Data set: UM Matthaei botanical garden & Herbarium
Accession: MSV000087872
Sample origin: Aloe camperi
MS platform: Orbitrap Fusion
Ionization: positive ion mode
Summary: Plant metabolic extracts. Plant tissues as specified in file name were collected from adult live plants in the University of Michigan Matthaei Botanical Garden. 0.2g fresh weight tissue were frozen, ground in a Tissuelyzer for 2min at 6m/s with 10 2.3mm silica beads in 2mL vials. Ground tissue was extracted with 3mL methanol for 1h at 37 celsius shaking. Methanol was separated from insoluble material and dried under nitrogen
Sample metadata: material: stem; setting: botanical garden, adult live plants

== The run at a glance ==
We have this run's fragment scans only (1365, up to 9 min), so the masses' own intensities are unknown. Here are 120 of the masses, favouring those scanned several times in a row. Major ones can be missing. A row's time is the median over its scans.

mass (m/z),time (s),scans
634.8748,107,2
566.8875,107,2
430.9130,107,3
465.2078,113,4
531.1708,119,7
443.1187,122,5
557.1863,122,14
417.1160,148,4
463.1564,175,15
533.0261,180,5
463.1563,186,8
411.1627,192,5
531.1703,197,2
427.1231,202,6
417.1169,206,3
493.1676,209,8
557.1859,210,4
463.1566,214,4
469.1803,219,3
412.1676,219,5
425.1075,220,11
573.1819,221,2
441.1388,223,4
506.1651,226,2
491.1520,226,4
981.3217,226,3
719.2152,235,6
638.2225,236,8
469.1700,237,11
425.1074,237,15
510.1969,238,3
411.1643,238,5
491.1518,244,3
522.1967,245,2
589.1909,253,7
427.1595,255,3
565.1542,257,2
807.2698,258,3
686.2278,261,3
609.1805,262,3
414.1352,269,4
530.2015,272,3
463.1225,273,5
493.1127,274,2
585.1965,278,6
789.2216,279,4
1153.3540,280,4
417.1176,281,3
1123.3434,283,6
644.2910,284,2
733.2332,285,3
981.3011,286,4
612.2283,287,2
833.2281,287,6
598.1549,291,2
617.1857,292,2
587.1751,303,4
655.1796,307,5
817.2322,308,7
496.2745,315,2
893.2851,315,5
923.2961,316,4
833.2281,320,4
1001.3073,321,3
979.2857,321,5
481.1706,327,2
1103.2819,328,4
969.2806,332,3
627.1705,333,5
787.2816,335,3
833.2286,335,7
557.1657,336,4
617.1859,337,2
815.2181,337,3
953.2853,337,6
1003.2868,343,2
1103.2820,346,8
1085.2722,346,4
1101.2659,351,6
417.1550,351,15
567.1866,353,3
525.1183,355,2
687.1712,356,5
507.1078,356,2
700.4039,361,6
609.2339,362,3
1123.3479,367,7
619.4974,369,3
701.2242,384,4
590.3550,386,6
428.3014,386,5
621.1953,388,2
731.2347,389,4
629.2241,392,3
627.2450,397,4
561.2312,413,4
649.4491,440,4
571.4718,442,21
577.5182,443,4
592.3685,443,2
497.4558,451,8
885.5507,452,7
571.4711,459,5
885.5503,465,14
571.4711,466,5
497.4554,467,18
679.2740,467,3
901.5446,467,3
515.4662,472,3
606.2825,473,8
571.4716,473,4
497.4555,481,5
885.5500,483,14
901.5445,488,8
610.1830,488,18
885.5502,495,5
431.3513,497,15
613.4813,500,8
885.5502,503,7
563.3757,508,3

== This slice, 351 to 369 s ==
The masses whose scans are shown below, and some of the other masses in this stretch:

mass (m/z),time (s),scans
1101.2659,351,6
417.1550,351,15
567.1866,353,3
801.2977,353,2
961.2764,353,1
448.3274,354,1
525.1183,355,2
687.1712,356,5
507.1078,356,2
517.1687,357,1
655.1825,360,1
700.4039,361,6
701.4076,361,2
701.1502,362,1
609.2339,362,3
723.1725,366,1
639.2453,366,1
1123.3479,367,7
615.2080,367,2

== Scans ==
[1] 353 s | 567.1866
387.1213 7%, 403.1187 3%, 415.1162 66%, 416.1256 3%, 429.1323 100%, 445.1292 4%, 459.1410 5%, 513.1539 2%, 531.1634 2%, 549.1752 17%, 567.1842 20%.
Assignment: Formula only (level 4): C30H30O11, [M+H]+.
Peak assignments:
- 567.1842: precursor
- 549.1752: C30H29O10+
- 429.1323: C26H21O6+
- 415.1162: C25H19O6+
- 387.1213: C24H19O5+

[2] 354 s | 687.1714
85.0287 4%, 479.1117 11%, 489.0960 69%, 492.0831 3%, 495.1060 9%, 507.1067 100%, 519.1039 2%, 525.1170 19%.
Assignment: C36H31O14+; most likely C36H30O14 as [M+H]+. No structure assigned. Class: Anthracenes.
Peak assignments:
- 525.1170: C30H21O9+
- 507.1067: C30H19O8+
- 495.1060: C29H19O8+
- 489.0960: C30H17O7+
- 479.1117: C29H19O7+

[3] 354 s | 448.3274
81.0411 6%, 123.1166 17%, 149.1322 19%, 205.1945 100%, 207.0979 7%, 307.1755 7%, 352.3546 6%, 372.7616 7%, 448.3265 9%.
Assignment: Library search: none. Tentative formulas, best first: C23H46NO7+ 0.64. Under C23H46NO7+: assigned ions: 307.1755 C14H27O7+, 205.1945 C15H25+, 149.1322 C11H17+, 123.1166 C9H15+.

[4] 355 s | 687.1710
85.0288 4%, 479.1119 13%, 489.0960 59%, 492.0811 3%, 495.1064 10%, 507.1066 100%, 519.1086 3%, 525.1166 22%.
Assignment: C36H31O14+; most likely C36H30O14 as [M+H]+. No structure assigned.
Peak assignments:
- 525.1166: C30H21O9+
- 507.1066: C30H19O8+
- 495.1064: C29H19O8+
- 489.0960: C30H17O7+
- 479.1119: C29H19O7+

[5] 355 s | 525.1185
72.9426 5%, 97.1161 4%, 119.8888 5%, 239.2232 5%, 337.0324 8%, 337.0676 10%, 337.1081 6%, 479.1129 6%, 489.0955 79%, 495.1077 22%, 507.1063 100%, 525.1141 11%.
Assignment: C30H21O9+; most likely C30H20O9 as [M+H]+. No structure assigned. Class: Anthracenes.
Peak assignments:
- 525.1141: precursor
- 507.1063: C30H19O8+
- 495.1077: C29H19O8+
- 489.0955: C30H17O7+
- 479.1129: C29H19O7+

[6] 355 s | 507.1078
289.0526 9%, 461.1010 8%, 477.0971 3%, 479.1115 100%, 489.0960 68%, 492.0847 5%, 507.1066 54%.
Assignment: Elutes with scan 5, and the two masses fit one molecule, C30H20O9, as [M+H]+ there and [M+H-H2O]+ here. So this ion is probably C30H19O8+.
Possible structures for C30H18O8 [M+H]+ (probability):
- 0.13 CC1=CC(=O)c2c(c(-c3ccc4c(c3O)C(=O)c3c(O)cc(C)cc3C4=O)c3cccc(O)c3c2O)C1=O
- 0.04 Cassiamin C, Cc1cc2c(c(O)c1-c1c(C)cc3c(c1O)C(=O)c1c(O)cccc1C3=O)C(=O)c1c(O)cccc1C2=O
- 0.83 other
Peak assignments:
- 507.1066: precursor
- 489.0960: C30H17O7+
- 479.1115: C29H19O7+
- 461.1010: C29H17O6+

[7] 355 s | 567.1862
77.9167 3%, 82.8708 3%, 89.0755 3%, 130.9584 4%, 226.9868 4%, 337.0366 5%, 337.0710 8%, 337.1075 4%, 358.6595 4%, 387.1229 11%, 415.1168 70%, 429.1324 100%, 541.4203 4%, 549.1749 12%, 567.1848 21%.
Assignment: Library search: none. No confident formula. Precursor loses H2O to 549.1749, C6H12O6 to 387.1229.

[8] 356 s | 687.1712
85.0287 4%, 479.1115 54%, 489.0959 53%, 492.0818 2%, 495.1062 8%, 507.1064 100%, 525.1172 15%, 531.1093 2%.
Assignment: C36H31O14+; most likely C36H30O14 as [M+H]+. No structure assigned.
Peak assignments:
- 525.1172: C30H21O9+
- 507.1064: C30H19O8+
- 495.1062: C29H19O8+
- 489.0959: C30H17O7+
- 479.1115: C29H19O7+

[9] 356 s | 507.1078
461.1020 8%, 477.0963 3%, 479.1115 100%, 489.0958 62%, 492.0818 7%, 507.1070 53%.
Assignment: Comes out with scan 5, and together they fit one molecule, C30H20O9, as [M+H]+ there and [M+H-H2O]+ here. The ion is then C30H19O8+.
Possible structures for C30H18O8 [M+H]+ (probability):
- 0.13 CC1=CC(=O)c2c(c(-c3ccc4c(c3O)C(=O)c3c(O)cc(C)cc3C4=O)c3cccc(O)c3c2O)C1=O
- 0.04 Cassiamin C, Cc1cc2c(c(O)c1-c1c(C)cc3c(c1O)C(=O)c1c(O)cccc1C3=O)C(=O)c1c(O)cccc1C2=O
- 0.83 other
Peak assignments:
- 507.1070: precursor
- 489.0958: C30H17O7+
- 479.1115: C29H19O7+
- 461.1020: C29H17O6+

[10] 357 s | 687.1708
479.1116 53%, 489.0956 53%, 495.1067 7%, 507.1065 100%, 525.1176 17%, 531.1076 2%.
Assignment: C36H31O14+; most likely C36H30O14 as [M+H]+. No structure assigned. Class: Anthracenes.
Peak assignments:
- 525.1176: C30H21O9+
- 507.1065: C30H19O8+
- 495.1067: C29H19O8+
- 489.0956: C30H17O7+
- 479.1116: C29H19O7+

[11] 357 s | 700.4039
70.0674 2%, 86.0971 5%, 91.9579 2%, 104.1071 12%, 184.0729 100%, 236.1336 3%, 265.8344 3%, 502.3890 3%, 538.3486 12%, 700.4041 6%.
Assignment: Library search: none. Tentative formulas, best first: C32H63NO13P+ 0.29. By mass alone: 104.1071 C5H14NO+.

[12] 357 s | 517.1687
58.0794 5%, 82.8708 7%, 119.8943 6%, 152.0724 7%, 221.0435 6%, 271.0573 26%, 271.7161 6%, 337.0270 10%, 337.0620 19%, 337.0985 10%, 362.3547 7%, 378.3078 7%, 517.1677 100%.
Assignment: Composition C24H30NaO11+; not identified further. Another ion of the same compound would help confirm this.

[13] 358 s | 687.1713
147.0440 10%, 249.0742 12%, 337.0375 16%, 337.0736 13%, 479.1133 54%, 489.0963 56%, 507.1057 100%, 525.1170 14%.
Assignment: C36H31O14+; most likely C36H30O14 as [M+H]+. No structure assigned. Class: Anthracenes.
Peak assignments:
- 525.1170: C30H21O9+
- 507.1057: C30H19O8+
- 489.0963: C30H17O7+
- 479.1133: C29H19O7+
- 147.0440: C9H7O2+

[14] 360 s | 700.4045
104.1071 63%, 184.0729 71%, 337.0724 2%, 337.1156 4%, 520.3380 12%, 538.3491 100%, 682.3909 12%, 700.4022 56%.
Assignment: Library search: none. Tentative formulas, best first: C32H63NO13P+ 0.65; C37H59NNaO10+ 0.33. Top candidate: [M+H]+ of C32H62NO13P. Under C32H63NO13P+: assigned product ions: 682.3909 C32H61NO12P+, 538.3491 C26H53NO8P+, 520.3380 C26H51NO7P+, 184.0729 C5H15NO4P+, 104.1071 C5H14NO+.

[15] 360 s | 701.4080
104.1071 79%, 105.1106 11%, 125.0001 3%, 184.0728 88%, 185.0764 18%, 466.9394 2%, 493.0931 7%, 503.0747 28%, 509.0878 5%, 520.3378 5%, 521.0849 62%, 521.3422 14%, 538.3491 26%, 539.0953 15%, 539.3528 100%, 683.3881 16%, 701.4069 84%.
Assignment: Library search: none. Tentative formulas, best first: C41H54FN4O5+ 0.28. By mass alone: 104.1071 C5H14NO+.

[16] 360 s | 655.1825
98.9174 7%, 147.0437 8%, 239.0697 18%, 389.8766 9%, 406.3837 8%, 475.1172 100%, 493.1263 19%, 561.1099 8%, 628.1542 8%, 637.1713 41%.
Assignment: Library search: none. Tentative formulas, best first: C36H31O12+ 0.72. Top candidate: [M+H]+ of C36H30O12. Under C36H31O12+: assigned ions: 637.1713 C36H29O11+, 493.1263 C30H21O7+, 475.1172 C30H19O6+, 239.0697 C15H11O3+, 147.0437 C9H7O2+. Precursor loses H2O to 637.1713, C6H12O6 to 475.1172.

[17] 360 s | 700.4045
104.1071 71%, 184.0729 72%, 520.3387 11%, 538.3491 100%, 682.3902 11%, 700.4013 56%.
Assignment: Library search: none. Tentative formulas, best first: C32H63NO13P+ 0.63; C37H59NNaO10+ 0.35. Top candidate: [M+H]+ of C32H62NO13P. Under C32H63NO13P+: assigned product ions: 682.3902 C32H61NO12P+, 538.3491 C26H53NO8P+, 520.3387 C26H51NO7P+, 184.0729 C5H15NO4P+, 104.1071 C5H14NO+.

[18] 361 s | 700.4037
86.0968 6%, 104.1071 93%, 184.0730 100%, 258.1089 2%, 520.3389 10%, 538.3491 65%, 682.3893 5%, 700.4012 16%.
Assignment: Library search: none. Tentative formulas, best first: C37H59NNaO10+ 0.40. Precursor loses C6H10O5 to 538.3491, C6H12O6 to 520.3389. By mass alone: 104.1071 C5H14NO+, 86.0968 C5H12N+.

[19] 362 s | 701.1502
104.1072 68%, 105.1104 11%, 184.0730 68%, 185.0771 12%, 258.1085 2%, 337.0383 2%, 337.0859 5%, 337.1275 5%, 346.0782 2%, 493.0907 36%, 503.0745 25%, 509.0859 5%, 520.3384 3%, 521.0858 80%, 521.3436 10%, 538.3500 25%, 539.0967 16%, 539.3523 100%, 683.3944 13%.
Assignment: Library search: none. No confident formula. Precursor loses C6H10O5 to 539.0967, C6H12O6 to 521.0858. By mass alone: 104.1072 C5H14NO+.

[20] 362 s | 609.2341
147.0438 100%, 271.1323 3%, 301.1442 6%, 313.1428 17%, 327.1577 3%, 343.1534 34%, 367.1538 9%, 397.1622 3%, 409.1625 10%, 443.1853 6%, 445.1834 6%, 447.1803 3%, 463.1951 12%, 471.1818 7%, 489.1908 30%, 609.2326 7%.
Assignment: Tentative composition C33H37O11+.
Peak assignments:
- 609.2326: precursor
- 489.1908: C29H29O7+
- 471.1818: C29H27O6+
- 463.1951: C24H31O9+
- 443.1853: C28H27O5+
- 367.1538: C22H23O5+
- 343.1534: C20H23O5+
- 313.1428: C19H21O4+
- 301.1442: C18H21O4+
- 147.0438: C9H7O2+

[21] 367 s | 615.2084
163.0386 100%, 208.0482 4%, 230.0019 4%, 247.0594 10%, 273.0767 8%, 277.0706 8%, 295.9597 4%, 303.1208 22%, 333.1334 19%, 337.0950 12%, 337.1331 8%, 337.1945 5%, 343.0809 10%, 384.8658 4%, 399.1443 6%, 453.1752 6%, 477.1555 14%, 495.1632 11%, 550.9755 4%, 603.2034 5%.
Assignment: C31H35O13+; most likely C31H34O13 as [M+H]+. No structure assigned.
Peak assignments:
- 495.1632: C27H27O9+
- 477.1555: C27H25O8+
- 453.1752: C22H29O10+
- 399.1443: C22H23O7+
- 343.0809: C18H15O7+
- 337.1945: C26H25+
- 333.1334: C18H21O6+
- 277.0706: C14H13O6+
- 273.0767: C15H13O5+
- 247.0594: C13H11O5+
- 163.0386: C9H7O3+

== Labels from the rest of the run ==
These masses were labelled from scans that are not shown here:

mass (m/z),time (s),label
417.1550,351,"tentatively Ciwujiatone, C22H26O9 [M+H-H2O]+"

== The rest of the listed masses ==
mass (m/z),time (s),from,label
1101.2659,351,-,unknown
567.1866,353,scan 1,probably C30H30O11 [M+H]+
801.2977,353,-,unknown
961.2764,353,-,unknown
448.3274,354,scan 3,unknown
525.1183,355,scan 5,probably C30H20O9 [M+H]+
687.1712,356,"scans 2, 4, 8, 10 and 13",probably C36H30O14 [M+H]+
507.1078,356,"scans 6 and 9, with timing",probably [M+H-H2O]+ of the molecule that gives 525.1183 (C30H20O9)
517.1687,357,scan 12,probably C24H30NaO11+
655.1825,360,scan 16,unknown
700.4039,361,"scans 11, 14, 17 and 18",unknown
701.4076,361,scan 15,unknown
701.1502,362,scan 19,unknown
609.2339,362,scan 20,tentatively C33H37O11+
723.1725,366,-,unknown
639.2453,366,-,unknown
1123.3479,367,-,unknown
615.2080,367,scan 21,probably C31H34O13 [M+H]+

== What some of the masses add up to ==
- At 355 s, 2 masses probably come from one molecule, C30H20O9: 525.1183 [M+H]+ and 507.1078 [M+H-H2O]+.